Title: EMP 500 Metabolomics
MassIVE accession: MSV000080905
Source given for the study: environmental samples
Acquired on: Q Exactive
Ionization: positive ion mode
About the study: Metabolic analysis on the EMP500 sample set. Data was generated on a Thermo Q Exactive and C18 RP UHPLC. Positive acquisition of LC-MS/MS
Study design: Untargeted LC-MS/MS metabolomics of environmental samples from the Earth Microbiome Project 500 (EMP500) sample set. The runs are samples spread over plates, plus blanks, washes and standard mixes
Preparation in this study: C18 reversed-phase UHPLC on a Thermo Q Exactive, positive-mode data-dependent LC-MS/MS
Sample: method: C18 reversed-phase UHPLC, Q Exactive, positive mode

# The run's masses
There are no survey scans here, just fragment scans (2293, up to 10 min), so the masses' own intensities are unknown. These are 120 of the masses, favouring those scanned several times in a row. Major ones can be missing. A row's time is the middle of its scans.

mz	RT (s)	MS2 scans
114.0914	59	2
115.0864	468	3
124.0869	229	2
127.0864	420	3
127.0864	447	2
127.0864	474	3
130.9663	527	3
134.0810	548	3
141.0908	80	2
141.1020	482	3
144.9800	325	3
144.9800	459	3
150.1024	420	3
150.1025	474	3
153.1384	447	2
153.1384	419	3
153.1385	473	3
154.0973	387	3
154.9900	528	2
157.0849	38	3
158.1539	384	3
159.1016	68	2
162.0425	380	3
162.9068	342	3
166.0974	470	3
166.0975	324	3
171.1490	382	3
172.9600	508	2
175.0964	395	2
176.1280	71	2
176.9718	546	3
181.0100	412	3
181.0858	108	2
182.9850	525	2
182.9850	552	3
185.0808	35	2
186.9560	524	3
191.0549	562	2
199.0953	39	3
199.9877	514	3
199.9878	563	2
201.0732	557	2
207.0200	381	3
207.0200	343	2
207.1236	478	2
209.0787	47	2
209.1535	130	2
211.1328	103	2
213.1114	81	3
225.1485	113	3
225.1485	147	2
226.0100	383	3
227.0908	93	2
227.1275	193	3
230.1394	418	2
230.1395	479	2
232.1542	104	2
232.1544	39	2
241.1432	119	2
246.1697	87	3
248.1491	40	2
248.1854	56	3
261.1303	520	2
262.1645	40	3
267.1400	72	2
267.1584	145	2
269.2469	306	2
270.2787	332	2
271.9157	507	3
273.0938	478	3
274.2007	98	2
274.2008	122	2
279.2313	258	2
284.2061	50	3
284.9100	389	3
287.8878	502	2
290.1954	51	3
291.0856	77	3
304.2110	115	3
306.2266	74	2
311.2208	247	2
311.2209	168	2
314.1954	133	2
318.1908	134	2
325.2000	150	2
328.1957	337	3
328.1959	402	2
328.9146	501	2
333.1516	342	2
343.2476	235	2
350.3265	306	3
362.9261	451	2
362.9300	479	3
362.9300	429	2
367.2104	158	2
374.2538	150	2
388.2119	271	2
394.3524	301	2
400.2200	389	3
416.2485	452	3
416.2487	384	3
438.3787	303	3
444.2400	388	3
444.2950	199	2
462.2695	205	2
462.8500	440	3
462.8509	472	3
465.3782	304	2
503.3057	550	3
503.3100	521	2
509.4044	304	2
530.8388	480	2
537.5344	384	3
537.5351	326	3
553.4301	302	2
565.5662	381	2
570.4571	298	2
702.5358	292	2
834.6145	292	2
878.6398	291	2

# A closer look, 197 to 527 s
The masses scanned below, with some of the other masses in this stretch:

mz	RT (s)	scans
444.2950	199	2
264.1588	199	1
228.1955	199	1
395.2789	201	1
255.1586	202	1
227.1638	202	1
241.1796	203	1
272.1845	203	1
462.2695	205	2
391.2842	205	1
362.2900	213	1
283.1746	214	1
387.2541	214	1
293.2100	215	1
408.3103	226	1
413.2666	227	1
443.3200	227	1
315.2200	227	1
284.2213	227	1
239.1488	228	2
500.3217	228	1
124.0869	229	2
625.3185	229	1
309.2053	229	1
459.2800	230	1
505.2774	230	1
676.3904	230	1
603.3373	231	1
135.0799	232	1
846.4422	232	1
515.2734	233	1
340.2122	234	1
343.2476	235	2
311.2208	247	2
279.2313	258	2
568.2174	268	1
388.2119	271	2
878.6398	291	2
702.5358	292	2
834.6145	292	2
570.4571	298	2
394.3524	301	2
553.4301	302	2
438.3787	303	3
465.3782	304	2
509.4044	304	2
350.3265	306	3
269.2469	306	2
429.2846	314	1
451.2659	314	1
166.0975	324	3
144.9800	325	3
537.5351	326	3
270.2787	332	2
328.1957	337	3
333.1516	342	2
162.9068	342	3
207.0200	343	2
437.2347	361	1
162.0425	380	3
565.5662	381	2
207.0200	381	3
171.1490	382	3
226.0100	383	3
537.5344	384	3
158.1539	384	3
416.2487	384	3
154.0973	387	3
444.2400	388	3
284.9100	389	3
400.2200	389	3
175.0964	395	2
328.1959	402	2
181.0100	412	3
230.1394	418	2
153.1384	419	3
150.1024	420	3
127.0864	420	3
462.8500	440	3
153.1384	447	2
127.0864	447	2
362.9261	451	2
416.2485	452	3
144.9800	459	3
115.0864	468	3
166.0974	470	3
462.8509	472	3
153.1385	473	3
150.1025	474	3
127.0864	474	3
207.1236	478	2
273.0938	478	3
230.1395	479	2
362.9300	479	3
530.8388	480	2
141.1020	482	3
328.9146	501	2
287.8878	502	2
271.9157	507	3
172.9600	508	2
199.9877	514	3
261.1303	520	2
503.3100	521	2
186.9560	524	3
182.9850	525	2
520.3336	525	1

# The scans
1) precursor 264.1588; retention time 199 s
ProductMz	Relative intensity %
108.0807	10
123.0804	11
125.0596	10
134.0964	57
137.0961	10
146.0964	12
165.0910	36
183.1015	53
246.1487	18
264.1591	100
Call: The ion is C15H22NO3+. (p = 0.99).
Annotated peaks:
264.1591: C15H22NO3+ precursor
246.1487: C15H20NO2+ loss of H2O
183.1015: C10H15O3+ loss of C5H7N
165.0910: C10H13O2+ loss of C5H9NO
146.0964: C10H12N+ loss of C5H10O3
137.0961: C9H13O+ loss of C6H9NO2
134.0964: C9H12N+ loss of C6H10O3
125.0596: C7H9O2+ loss of C8H13NO
123.0804: C8H11O+ loss of C7H11NO2
108.0807: C7H10N+ loss of C8H12O3

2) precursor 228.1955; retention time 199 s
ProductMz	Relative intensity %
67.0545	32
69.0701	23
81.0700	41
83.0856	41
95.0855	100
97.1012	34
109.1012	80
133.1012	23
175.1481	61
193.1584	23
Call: The ion is C13H26NO2+. (p = 1.00). Class: Fatty Acyls.
Annotated peaks:
193.1584: C13H21O+ loss of H2O + NH3
175.1481: C13H19+ loss of 2 H2O + NH3
133.1012: C10H13+
109.1012: C8H13+ loss of C5H13NO2
97.1012: C7H13+ loss of C6H13NO2
95.0855: C7H11+ loss of C6H15NO2
83.0856: C6H11+ loss of C7H15NO2
81.0700: C6H9+ loss of C7H17NO2
69.0701: C5H9+ loss of C8H17NO2
67.0545: C5H7+ loss of C8H19NO2

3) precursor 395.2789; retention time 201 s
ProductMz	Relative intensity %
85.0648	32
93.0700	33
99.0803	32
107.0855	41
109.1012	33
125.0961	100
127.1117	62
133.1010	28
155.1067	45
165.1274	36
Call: The ion is C23H39O5+. (p = 0.98).
Annotated peaks:
165.1274: C11H17O+
155.1067: C9H15O2+
133.1010: C10H13+
127.1117: C8H15O+
125.0961: C8H13O+
109.1012: C8H13+
107.0855: C8H11+
99.0803: C6H11O+
93.0700: C7H9+
85.0648: C5H9O+

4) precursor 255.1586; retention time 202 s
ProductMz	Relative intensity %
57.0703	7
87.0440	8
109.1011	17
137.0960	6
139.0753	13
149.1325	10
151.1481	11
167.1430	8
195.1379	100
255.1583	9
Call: The ion is C14H23O4+. (p = 0.99).
Annotated peaks:
255.1583: C14H23O4+ precursor
195.1379: C12H19O2+ loss of C2H4O2
167.1430: C11H19O+ loss of C3H4O3
151.1481: C11H19+ loss of C3H4O4
149.1325: C11H17+ loss of C3H6O4
139.0753: C8H11O2+ loss of C6H12O2
137.0960: C9H13O+ loss of C5H10O3
109.1011: C8H13+ loss of C6H10O4
87.0440: C4H7O2+ loss of C10H16O2
57.0703: C4H9+ loss of C10H14O4

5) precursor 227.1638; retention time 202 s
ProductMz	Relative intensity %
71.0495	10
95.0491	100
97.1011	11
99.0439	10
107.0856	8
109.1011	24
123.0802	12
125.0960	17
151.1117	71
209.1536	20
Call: Likely formula C13H22O3 ([M+H]+, ion C13H23O3+). (p = 0.92).
Annotated peaks:
209.1536: C13H21O2+ loss of H2O
151.1117: C10H15O+ loss of C3H8O2
125.0960: C8H13O+ loss of C5H10O2
123.0802: C8H11O+ loss of C5H12O2
109.1011: C8H13+ loss of C5H10O3
107.0856: C8H11+ loss of C5H12O3
99.0439: C5H7O2+ loss of C8H16O
97.1011: C7H13+ loss of C6H10O3
95.0491: C6H7O+ loss of C7H16O2
71.0495: C4H7O+ loss of C9H16O2

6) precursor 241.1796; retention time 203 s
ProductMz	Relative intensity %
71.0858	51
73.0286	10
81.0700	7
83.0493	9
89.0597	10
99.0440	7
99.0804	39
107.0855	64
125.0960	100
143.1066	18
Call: The ion is C14H25O3+. (p = 1.00).
Annotated peaks:
143.1066: C8H15O2+ loss of C6H10O
125.0960: C8H13O+ loss of C6H12O2
107.0855: C8H11+ loss of C6H14O3
99.0804: C6H11O+ loss of C8H14O2
99.0440: C5H7O2+ loss of C9H18O
83.0493: C5H7O+ loss of C9H18O2
81.0700: C6H9+ loss of C8H16O3
73.0286: C3H5O2+ loss of C11H20O
71.0858: C5H11+ loss of C9H14O3

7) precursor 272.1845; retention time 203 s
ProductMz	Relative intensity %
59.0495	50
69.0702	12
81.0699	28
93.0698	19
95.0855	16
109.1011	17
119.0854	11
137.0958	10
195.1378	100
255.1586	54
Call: Likely formula C14H22O4 ([M+NH4]+, ion C14H26NO4+). (p = 0.99).
Annotated peaks:
255.1586: C14H23O4+ loss of NH3
195.1378: C12H19O2+ loss of C2H7NO2
137.0958: C9H13O+ loss of C5H13NO3
119.0854: C9H11+
109.1011: C8H13+ loss of C6H13NO4
95.0855: C7H11+ loss of C7H15NO4
93.0698: C7H9+ loss of C7H17NO4
81.0699: C6H9+ loss of C8H17NO4
69.0702: C5H9+
59.0495: C3H7O+

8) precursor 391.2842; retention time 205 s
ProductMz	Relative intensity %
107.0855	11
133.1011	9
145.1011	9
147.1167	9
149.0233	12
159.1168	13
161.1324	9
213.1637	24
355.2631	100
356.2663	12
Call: [M+H-H2O]+ of cholic acid (C24H40O5); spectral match. CC(CCC(=O)O)C1CCC2C3C(O)CC4CC(O)CCC4(C)C3CC(O)C12C The spectrum does not separate it from 1beta,3alpha,7alpha-Trihydroxy-5beta-cholan-24-oic Acid (CC(CCC(=O)O)C1CCC2C3C(O)CC4CC(O)CC(O)C4(C)C3CCC12C).
Annotated peaks:
355.2631: C24H35O2+ loss of 2 H2O
213.1637: C16H21+ loss of C8H18O4
161.1324: C12H17+
159.1168: C12H15+
147.1167: C11H15+
145.1011: C11H13+
133.1011: C10H13+
107.0855: C8H11+

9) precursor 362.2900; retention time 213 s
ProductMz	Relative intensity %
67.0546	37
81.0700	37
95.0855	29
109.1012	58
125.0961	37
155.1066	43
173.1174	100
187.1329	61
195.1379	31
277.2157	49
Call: Likely formula C19H36O5 ([M+NH4]+, ion C19H40NO5+). (p = 0.98).
Annotated peaks:
277.2157: C18H29O2+
195.1379: C12H19O2+
187.1329: C10H19O3+ loss of C9H21NO2
173.1174: C9H17O3+ loss of C10H23NO2
155.1066: C9H15O2+
125.0961: C8H13O+
109.1012: C8H13+
95.0855: C7H11+
81.0700: C6H9+
67.0546: C5H7+

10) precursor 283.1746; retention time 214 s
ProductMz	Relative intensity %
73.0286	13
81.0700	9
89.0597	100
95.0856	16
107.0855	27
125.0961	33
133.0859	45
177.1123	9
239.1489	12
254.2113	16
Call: [M+H]+ of C12H26O7, probably Hexaethylene glycol, OCCOCCOCCOCCOCCOCCO. (p = 0.79).
Annotated peaks:
239.1489: C10H23O6+ loss of C2H4O
177.1123: C8H17O4+ from *CCOCCOCCOCCO
133.0859: C6H13O3+ from *CCOCCOCCO
125.0961: C8H13O+
107.0855: C8H11+
95.0856: C7H11+
89.0597: C4H9O2+ from *CCOCCO
81.0700: C6H9+
73.0286: C3H5O2+
Chance of each structure for C12H26O7 [M+H]+:
Hexaethylene glycol, OCCOCCOCCOCCOCCOCCO: 79%
not listed: 21%

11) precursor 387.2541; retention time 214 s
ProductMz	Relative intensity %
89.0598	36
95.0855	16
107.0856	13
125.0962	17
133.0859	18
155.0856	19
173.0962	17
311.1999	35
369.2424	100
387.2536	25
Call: Likely formula C24H34O4 ([M+H]+, ion C24H35O4+). (p = 0.75).
Annotated peaks:
387.2536: C24H35O4+ precursor
369.2424: C24H33O3+ loss of H2O
311.1999: C21H27O2+ loss of C3H8O2
173.0962: C12H13O+
155.0856: C12H11+
125.0962: C8H13O+
107.0856: C8H11+
95.0855: C7H11+

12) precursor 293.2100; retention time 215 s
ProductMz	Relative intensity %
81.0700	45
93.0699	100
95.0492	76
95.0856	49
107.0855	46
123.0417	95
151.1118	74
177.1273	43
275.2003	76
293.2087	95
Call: Neutral losses: H2O to 275.2003. Fragments with one fitting formula: 151.1118 C10H15O+, 107.0855 C8H11+, 95.0856 C7H11+, 95.0492 C6H7O+, 93.0699 C7H9+, 81.0700 C6H9+.

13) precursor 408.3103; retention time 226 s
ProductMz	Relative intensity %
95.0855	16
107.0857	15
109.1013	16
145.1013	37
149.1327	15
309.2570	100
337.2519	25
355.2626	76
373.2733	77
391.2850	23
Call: Level 3: C24H38O4 | [M+NH4]+ | 12-Ketolithocholic acid or isomer | CC(CCC(=O)O)C1CCC2C3CCC4CC(O)CCC4(C)C3CC(=O)C12C.
Annotated peaks:
391.2850: C24H39O4+ loss of NH3
373.2733: C24H37O3+ loss of H2O + NH3
355.2626: C24H35O2+ loss of 2 H2O + NH3
337.2519: C24H33O+
309.2570: C23H33+
149.1327: C11H17+
145.1013: C11H13+
109.1013: C8H13+
107.0857: C8H11+
95.0855: C7H11+

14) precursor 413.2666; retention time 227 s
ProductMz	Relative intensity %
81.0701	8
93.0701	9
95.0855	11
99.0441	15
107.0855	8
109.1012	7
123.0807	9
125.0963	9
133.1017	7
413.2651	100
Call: Comes out with scan 13, and together they fit one molecule, C24H38O4, as [M+NH4]+ there and [M+Na]+ here. So this ion is probably C24H38NaO4+.
Annotated peaks:
413.2651: C24H38NaO4+ precursor
133.1017: C10H13+
125.0963: C8H13O+
123.0807: C8H11O+
109.1012: C8H13+
107.0855: C8H11+
99.0441: C5H7O2+
95.0855: C7H11+
93.0701: C7H9+
81.0701: C6H9+

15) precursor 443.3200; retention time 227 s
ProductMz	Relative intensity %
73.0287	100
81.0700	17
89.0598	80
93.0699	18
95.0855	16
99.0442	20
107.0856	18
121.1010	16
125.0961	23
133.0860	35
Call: Fragments with one fitting formula: 133.0860 C6H13O3+, 125.0961 C8H13O+, 121.1010 C9H13+, 107.0856 C8H11+, 99.0442 C5H7O2+, 95.0855 C7H11+, 93.0699 C7H9+, 89.0598 C4H9O2+, 81.0700 C6H9+, 73.0287 C3H5O2+. Often a marker: 133.0860 (polyethylene glycol unit), 89.0598 (polyethylene glycol unit); isomers are possible.

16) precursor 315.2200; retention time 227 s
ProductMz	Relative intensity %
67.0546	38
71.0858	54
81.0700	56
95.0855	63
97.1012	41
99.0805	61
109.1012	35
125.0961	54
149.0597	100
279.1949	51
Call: Fragments with one fitting formula: 125.0961 C8H13O+, 109.1012 C8H13+, 99.0805 C6H11O+, 97.1012 C7H13+, 95.0855 C7H11+, 81.0700 C6H9+, 71.0858 C5H11+, 67.0546 C5H7+.

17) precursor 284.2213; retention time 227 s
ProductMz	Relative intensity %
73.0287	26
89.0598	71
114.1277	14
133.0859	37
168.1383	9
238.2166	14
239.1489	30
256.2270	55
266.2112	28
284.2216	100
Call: Best ion formula, uncertain: C16H30NO3+. (p = 0.81).
Annotated peaks:
284.2216: C16H30NO3+ precursor
266.2112: C16H28NO2+ loss of H2O
256.2270: C15H30NO2+ loss of CO
238.2166: C15H28NO+ loss of CH2O2
168.1383: C10H18NO+ loss of C6H12O2
114.1277: C7H16N+ loss of C9H14O3
73.0287: C3H5O2+

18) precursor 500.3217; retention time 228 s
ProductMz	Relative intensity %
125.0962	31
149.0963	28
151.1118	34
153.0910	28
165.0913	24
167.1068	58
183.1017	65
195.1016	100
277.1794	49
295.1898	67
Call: Likely formula C26H42O8 ([M+NH4]+, ion C26H46NO8+). A better scan would help confirm this. (p = 0.88).
Annotated peaks:
295.1898: C17H27O4+
277.1794: C17H25O3+
195.1016: C11H15O3+
183.1017: C10H15O3+
167.1068: C10H15O2+
165.0913: C10H13O2+
153.0910: C9H13O2+
151.1118: C10H15O+
149.0963: C10H13O+
125.0962: C8H13O+

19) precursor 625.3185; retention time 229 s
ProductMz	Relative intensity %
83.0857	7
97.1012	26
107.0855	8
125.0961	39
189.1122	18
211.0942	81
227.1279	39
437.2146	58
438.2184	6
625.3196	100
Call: Best ion formula, uncertain: C30H50NaO12+.
Annotated peaks:
625.3196: C30H50NaO12+ precursor
437.2146: C21H34NaO8+ loss of C9H16O4
227.1279: C12H19O4+
211.0942: C9H16NaO4+
189.1122: C9H17O4+
125.0961: C8H13O+
107.0855: C8H11+
97.1012: C7H13+
83.0857: C6H11+

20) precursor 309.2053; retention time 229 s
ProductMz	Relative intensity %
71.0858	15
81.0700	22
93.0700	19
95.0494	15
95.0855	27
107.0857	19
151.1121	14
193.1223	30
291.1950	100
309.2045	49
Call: Tentatively the lipid FA 18:4;O2 (C18H28O4, [M+H]+). (p = 0.58).
Annotated peaks:
309.2045: C18H29O4+ precursor
291.1950: C18H27O3+ loss of H2O
193.1223: C12H17O2+ loss of C6H12O2
151.1121: C10H15O+ loss of C8H14O3
107.0857: C8H11+
95.0855: C7H11+
95.0494: C6H7O+
93.0700: C7H9+
81.0700: C6H9+
71.0858: C5H11+

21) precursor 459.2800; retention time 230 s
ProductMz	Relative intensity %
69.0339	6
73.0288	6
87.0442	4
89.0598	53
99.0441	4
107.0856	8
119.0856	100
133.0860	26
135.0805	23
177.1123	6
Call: [M+H]+ of C20H42O11, probably decaethylene glycol, OCCOCCOCCOCCOCCOCCOCCOCCOCCOCCO. A better scan would help confirm this. (p = 0.72).
Annotated peaks:
177.1123: C8H17O4+ from *CCOCCOCCOCCO
135.0805: C9H11O+
133.0860: C6H13O3+ from *CCOCCOCCO
119.0856: C9H11+
107.0856: C8H11+
99.0441: C5H7O2+
89.0598: C4H9O2+ from *CCOCCO
73.0288: C3H5O2+
69.0339: C4H5O+
Chance of each structure for C20H42O11 [M+H]+:
decaethylene glycol, OCCOCCOCCOCCOCCOCCOCCOCCOCCOCCO: 72%
not listed: 28%

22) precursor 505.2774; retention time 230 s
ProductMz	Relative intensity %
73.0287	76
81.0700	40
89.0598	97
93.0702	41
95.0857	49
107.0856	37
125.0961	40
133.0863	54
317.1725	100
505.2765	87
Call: Appears at about the same time as scan 18, and the two masses fit one molecule, C26H42O8, as [M+NH4]+ there and [M+Na]+ here. That would make the ion C26H42NaO8+.
Annotated peaks:
505.2765: C26H42NaO8+ precursor
317.1725: C17H26NaO4+ loss of C9H16O4
133.0863: C6H13O3+
125.0961: C8H13O+
107.0856: C8H11+
95.0857: C7H11+
93.0702: C7H9+
89.0598: C4H9O2+
81.0700: C6H9+
73.0287: C3H5O2+

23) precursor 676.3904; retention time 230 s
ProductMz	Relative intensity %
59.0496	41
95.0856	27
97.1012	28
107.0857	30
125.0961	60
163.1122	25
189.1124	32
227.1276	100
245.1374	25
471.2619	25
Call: Best ion formula, uncertain: C33H58NO13+. (p = 0.63).
Annotated peaks:
245.1374: C12H21O5+
227.1276: C12H19O4+
189.1124: C9H17O4+
163.1122: C11H15O+
125.0961: C8H13O+
107.0857: C8H11+
97.1012: C7H13+
95.0856: C7H11+
59.0496: C3H7O+

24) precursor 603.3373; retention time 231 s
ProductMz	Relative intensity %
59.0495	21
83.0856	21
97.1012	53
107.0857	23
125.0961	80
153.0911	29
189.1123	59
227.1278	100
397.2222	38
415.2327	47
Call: Best ion formula, uncertain: C30H51O12+.
Annotated peaks:
415.2327: C21H35O8+ loss of C9H16O4
397.2222: C21H33O7+
227.1278: C12H19O4+
189.1123: C9H17O4+
153.0911: C9H13O2+
125.0961: C8H13O+
107.0857: C8H11+
97.1012: C7H13+
83.0856: C6H11+
59.0495: C3H7O+

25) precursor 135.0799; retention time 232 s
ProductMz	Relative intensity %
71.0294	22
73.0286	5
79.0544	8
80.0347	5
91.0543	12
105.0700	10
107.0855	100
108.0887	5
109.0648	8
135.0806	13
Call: Likely formula C9H10O ([M+H]+, ion C9H11O+). (p = 0.86). Class: Benzene and substituted derivatives.
Annotated peaks:
135.0806: C9H11O+ precursor
109.0648: C7H9O+ loss of C2H2
107.0855: C8H11+ loss of CO
105.0700: C8H9+ loss of CH2O
91.0543: C7H7+ loss of C2H4O
79.0544: C6H7+ loss of C3H4O
Chance of each structure for C9H10O [M+H]+:
3,4-Dimethylbenzaldehyde, Cc1ccc(C=O)cc1C: 15%
2,4-Dimethylbenzaldehyde, Cc1ccc(C=O)c(C)c1: 7%
3,5-Dimethylbenzaldehyde, Cc1cc(C)cc(C=O)c1: 4%
not listed: 74%

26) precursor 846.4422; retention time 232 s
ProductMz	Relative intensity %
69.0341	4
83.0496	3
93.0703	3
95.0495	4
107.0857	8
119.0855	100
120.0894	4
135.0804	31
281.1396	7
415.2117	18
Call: Best ion formula, uncertain: C48H64NO12+. Another ion of the same compound would help confirm this. (p = 0.70).
Annotated peaks:
415.2117: C24H31O6+
281.1396: C15H21O5+
135.0804: C9H11O+
119.0855: C9H11+
107.0857: C8H11+
69.0341: C4H5O+

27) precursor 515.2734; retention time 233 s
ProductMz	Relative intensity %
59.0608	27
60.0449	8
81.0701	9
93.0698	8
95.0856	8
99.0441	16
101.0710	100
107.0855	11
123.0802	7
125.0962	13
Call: Fragments with one fitting formula: 125.0962 C8H13O+, 107.0855 C8H11+, 101.0710 C4H9N2O+, 99.0441 C5H7O2+, 95.0856 C7H11+, 93.0698 C7H9+, 81.0701 C6H9+, 60.0449 C2H6NO+, 59.0608 C2H7N2+. Candidate ion formulas, none certain: C28H39N2O7+ 0.09.

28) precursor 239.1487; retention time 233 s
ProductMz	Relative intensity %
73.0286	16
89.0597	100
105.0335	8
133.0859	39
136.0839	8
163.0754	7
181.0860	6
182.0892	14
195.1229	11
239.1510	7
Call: Likely pentaethylene glycol, OCCOCCOCCOCCOCCO or a close isomer (C10H22O6, [M+H]+). (p = 0.78).
Annotated peaks:
239.1510: C10H23O6+ precursor
195.1229: C8H19O5+ loss of C2H4O
133.0859: C6H13O3+ loss of C4H10O3
105.0335: C7H5O+
89.0597: C4H9O2+ loss of C6H14O4
73.0286: C3H5O2+
Chance of each structure for C10H22O6 [M+H]+:
pentaethylene glycol, OCCOCCOCCOCCOCCO: 42%
not listed: 58%

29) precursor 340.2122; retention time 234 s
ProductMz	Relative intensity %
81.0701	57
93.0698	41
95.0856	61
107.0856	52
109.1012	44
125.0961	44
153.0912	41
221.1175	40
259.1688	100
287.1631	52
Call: The ion is C18H30NO5+. A better scan would help confirm this. (p = 0.96).
Annotated peaks:
287.1631: C18H23O3+ loss of 2 H2O + NH3
259.1688: C17H23O2+
221.1175: C13H17O3+ loss of C5H13NO2
153.0912: C9H13O2+ loss of C9H17NO3
125.0961: C8H13O+
109.1012: C8H13+
107.0856: C8H11+
95.0856: C7H11+
93.0698: C7H9+
81.0701: C6H9+

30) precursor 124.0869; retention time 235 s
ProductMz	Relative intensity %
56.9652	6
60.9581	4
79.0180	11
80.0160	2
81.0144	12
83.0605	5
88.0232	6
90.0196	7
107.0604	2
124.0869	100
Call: The ion is C6H10N3+.

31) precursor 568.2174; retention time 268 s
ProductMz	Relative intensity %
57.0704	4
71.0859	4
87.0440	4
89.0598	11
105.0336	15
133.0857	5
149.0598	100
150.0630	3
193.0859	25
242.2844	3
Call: Likely formula C30H30O10 ([M+NH4]+, ion C30H34NO10+). (p = 0.89).
Annotated peaks:
193.0859: C11H13O3+
149.0598: C9H9O2+
133.0857: C6H13O3+
105.0336: C7H5O+
89.0598: C4H9O2+
87.0440: C4H7O2+
71.0859: C5H11+
Chance of each structure for C30H30O10 [M+NH4]+:
O=C(OCCOCCOC(=O)c1ccccc1C(=O)OCCOCCOC(=O)c1ccccc1)c1ccccc1 (in silico): 18%
not listed: 82%

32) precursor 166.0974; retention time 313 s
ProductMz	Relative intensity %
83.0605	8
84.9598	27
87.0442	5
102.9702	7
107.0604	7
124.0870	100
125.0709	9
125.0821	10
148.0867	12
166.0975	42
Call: Likely formula C8H11N3O ([M+H]+, ion C8H12N3O+). (p = 0.86).
Annotated peaks:
166.0975: C8H12N3O+ precursor
148.0867: C8H10N3+ loss of H2O
125.0709: C6H9N2O+ loss of C2H3N
124.0870: C6H10N3+ loss of C2H2O
107.0604: C6H7N2+ loss of C2H5NO
83.0605: C4H7N2+ loss of C4H5NO
Chance of each structure for C8H11N3O [M+H]+:
N-(2,4-diaminophenyl)acetamide, CC(=O)Nc1ccc(N)cc1N: 8%
CC(=O)Nc1cnc(C)nc1C (in silico): 5%
N-(2,5-dimethylpyrimidin-4-yl)acetamide, CC(=O)Nc1nc(C)ncc1C (in silico): 3%
not listed: 84%

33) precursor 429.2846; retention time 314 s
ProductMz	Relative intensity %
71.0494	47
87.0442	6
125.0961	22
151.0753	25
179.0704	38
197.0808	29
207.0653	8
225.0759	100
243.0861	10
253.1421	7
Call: Likely formula C23H40O7 ([M+H]+, ion C23H41O7+). (p = 0.89).
Annotated peaks:
243.0861: C11H15O6+ loss of C12H26O
225.0759: C11H13O5+
207.0653: C11H11O4+
197.0808: C10H13O4+
179.0704: C10H11O3+
151.0753: C9H11O2+
125.0961: C8H13O+
87.0442: C4H7O2+
71.0494: C4H7O+

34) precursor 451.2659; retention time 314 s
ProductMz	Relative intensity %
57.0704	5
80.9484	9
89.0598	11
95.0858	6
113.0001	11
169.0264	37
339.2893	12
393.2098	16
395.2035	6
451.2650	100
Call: Elutes with scan 33, and the two masses fit one molecule, C23H40O7, as [M+H]+ there and [M+Na]+ here. That would make the ion C23H40NaO7+.
Annotated peaks:
451.2650: C23H40NaO7+ precursor
395.2035: C19H32NaO7+ loss of C4H8
339.2893: C21H39O3+ loss of C2HNaO4
95.0858: C7H11+
89.0598: C4H9O2+
57.0704: C4H9+

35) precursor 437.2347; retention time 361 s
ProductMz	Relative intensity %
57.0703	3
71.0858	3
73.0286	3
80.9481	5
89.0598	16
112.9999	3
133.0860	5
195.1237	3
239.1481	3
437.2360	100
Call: Best ion formula, uncertain: C18H38NaO10+. Another ion of the same compound would help confirm this. (p = 0.52).
Annotated peaks:
437.2360: C18H38NaO10+ precursor
239.1481: C10H23O6+ loss of C8H15NaO4
195.1237: C8H19O5+
133.0860: C6H13O3+
89.0598: C4H9O2+
73.0286: C3H5O2+
71.0858: C5H11+
57.0703: C4H9+

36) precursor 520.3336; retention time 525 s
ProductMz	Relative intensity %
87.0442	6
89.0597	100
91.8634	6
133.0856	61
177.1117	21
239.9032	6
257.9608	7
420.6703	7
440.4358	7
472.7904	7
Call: [M+NH4]+ of C22H46O12, probably undecaethylene glycol, OCCOCCOCCOCCOCCOCCOCCOCCOCCOCCOCCO. (p = 0.86).
Annotated peaks:
177.1117: C8H17O4+ from *CCOCCOCCOCCO
133.0856: C6H13O3+ from *CCOCCOCCO
89.0597: C4H9O2+ from *CCOCCO
87.0442: C4H7O2+
Chance of each structure for C22H46O12 [M+NH4]+:
undecaethylene glycol, OCCOCCOCCOCCOCCOCCOCCOCCOCCOCCOCCO: 86%
not listed: 14%

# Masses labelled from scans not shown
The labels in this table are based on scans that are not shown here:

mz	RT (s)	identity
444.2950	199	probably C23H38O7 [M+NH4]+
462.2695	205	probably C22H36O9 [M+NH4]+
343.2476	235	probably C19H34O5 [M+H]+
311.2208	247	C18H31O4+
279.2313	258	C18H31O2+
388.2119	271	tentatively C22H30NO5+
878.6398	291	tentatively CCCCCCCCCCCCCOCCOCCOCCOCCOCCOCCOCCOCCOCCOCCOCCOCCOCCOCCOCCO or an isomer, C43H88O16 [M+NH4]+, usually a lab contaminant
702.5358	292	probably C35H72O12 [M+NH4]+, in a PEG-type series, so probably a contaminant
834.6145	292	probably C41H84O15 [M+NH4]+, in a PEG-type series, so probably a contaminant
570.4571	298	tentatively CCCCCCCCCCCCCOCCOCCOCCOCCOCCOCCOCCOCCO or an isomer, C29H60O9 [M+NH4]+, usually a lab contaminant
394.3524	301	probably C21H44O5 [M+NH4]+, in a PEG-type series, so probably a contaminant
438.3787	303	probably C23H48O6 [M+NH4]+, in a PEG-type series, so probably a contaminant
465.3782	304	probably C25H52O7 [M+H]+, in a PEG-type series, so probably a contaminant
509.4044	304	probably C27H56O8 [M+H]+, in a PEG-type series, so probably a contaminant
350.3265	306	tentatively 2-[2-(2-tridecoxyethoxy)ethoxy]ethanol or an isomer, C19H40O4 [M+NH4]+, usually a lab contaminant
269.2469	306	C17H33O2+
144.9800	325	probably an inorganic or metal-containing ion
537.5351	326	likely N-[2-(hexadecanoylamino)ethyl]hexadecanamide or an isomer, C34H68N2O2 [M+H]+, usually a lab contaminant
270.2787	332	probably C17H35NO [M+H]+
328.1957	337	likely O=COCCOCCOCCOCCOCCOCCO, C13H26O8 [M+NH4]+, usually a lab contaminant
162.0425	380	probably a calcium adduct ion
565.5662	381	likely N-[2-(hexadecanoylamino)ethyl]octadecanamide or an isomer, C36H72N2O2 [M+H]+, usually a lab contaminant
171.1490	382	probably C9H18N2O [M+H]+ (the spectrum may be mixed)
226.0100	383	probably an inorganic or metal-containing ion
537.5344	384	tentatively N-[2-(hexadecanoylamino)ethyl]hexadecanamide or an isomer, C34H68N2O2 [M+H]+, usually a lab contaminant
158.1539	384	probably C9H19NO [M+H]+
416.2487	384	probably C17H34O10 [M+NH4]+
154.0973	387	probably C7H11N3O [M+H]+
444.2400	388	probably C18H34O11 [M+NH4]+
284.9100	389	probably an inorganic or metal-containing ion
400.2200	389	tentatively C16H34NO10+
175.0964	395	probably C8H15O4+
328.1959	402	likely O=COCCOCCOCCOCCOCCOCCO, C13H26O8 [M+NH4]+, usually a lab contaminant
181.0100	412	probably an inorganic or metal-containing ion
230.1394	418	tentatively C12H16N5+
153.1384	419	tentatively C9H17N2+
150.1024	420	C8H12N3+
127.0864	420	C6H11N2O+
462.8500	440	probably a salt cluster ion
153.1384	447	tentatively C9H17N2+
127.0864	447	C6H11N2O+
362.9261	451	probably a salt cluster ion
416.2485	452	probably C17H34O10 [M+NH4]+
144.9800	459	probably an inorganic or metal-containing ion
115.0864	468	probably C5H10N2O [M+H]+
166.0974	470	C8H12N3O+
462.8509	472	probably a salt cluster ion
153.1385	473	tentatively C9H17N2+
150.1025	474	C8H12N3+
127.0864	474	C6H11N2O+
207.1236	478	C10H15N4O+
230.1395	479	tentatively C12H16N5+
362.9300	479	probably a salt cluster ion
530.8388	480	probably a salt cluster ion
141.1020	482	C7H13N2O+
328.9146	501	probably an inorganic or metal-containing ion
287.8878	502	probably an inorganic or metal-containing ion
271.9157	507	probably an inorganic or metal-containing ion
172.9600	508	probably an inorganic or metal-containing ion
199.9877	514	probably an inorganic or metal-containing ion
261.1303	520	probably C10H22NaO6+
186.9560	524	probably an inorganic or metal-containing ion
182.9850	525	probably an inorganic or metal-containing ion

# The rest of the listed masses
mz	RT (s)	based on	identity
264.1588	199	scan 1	C15H22NO3+
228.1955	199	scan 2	C13H26NO2+
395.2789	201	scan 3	C23H39O5+
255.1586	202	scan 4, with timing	probably [M+H]+ of the molecule that gives 272.1845 (C14H22O4)
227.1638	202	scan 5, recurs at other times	probably C13H22O3 [M+H]+ (perhaps background, or a peak's tail)
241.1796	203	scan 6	C14H25O3+
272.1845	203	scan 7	probably C14H22O4 [M+NH4]+
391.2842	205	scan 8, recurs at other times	putatively cholic acid or an isomer, C24H40O5 [M+H-H2O]+ (perhaps background, or a peak's tail)
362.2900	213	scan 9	probably C19H36O5 [M+NH4]+
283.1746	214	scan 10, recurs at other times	likely Hexaethylene glycol, C12H26O7 [M+H]+, usually a lab contaminant (perhaps background, or a peak's tail)
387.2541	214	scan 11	probably C24H34O4 [M+H]+
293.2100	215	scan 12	unknown
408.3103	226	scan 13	tentatively 12-Ketolithocholic acid or an isomer, C24H38O4 [M+NH4]+
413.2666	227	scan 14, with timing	probably [M+Na]+ of the molecule that gives 408.3103 (tentatively 12-Ketolithocholic acid or an isomer)
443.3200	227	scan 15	unknown
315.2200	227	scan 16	unknown
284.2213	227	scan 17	tentatively C16H30NO3+
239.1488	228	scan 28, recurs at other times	likely pentaethylene glycol or an isomer, C10H22O6 [M+H]+, usually a lab contaminant (perhaps background, or a peak's tail)
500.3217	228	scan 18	probably C26H42O8 [M+NH4]+
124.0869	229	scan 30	probably C6H10N3+
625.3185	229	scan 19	tentatively C30H50NaO12+
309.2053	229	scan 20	tentatively FA 18:4;O2, C18H28O4 [M+H]+
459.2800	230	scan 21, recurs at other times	likely decaethylene glycol, C20H42O11 [M+H]+, usually a lab contaminant (perhaps background, or a peak's tail)
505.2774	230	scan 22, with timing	probably [M+Na]+ of the molecule that gives 500.3217 (C26H42O8)
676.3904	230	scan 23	tentatively C33H58NO13+
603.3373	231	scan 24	tentatively C30H51O12+
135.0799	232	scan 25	probably C9H10O [M+H]+
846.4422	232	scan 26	tentatively C48H64NO12+
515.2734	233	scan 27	unknown
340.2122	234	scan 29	probably C18H30NO5+
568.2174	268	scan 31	probably C30H30O10 [M+NH4]+
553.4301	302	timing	probably [M+H]+ of the molecule that gives 570.4571 (tentatively CCCCCCCCCCCCCOCCOCCOCCOCCOCCOCCOCCOCCO or an isomer), usually a lab contaminant
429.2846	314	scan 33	probably C23H40O7 [M+H]+
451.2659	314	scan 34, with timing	probably [M+Na]+ of the molecule that gives 429.2846 (C23H40O7)
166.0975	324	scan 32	probably C8H11N3O [M+H]+
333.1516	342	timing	probably [M+Na]+ of the molecule that gives 328.1957 (likely O=COCCOCCOCCOCCOCCOCCO), usually a lab contaminant
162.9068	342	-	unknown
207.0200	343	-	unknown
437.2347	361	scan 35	tentatively C18H38NaO10+
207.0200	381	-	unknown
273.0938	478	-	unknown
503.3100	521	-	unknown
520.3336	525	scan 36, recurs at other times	likely undecaethylene glycol, C22H46O12 [M+NH4]+, usually a lab contaminant (perhaps background, or a peak's tail)

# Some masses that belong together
- At 203 s, 2 masses probably come from one molecule, C14H22O4: 272.1845 [M+NH4]+ and 255.1586 [M+H]+.
- At 226 s, 2 masses probably come from one molecule, tentatively 12-Ketolithocholic acid or an isomer (C24H38O4): 408.3103 [M+NH4]+ and 413.2666 [M+Na]+.
- At 228 s, 2 masses probably come from one molecule, C26H42O8: 500.3217 [M+NH4]+ and 505.2774 [M+Na]+.
- At 298 s, 2 masses probably come from one molecule, tentatively CCCCCCCCCCCCCOCCOCCOCCOCCOCCOCCOCCOCCO or an isomer (C29H60O9), usually a lab contaminant: 570.4571 [M+NH4]+ and 553.4301 [M+H]+.
- At 314 s, 2 masses probably come from one molecule, C23H40O7: 429.2846 [M+H]+ and 451.2659 [M+Na]+.
- At 337 s, 2 masses probably come from one molecule, likely O=COCCOCCOCCOCCOCCOCCO (C13H26O8), usually a lab contaminant: 328.1957 [M+NH4]+ and 333.1516 [M+Na]+.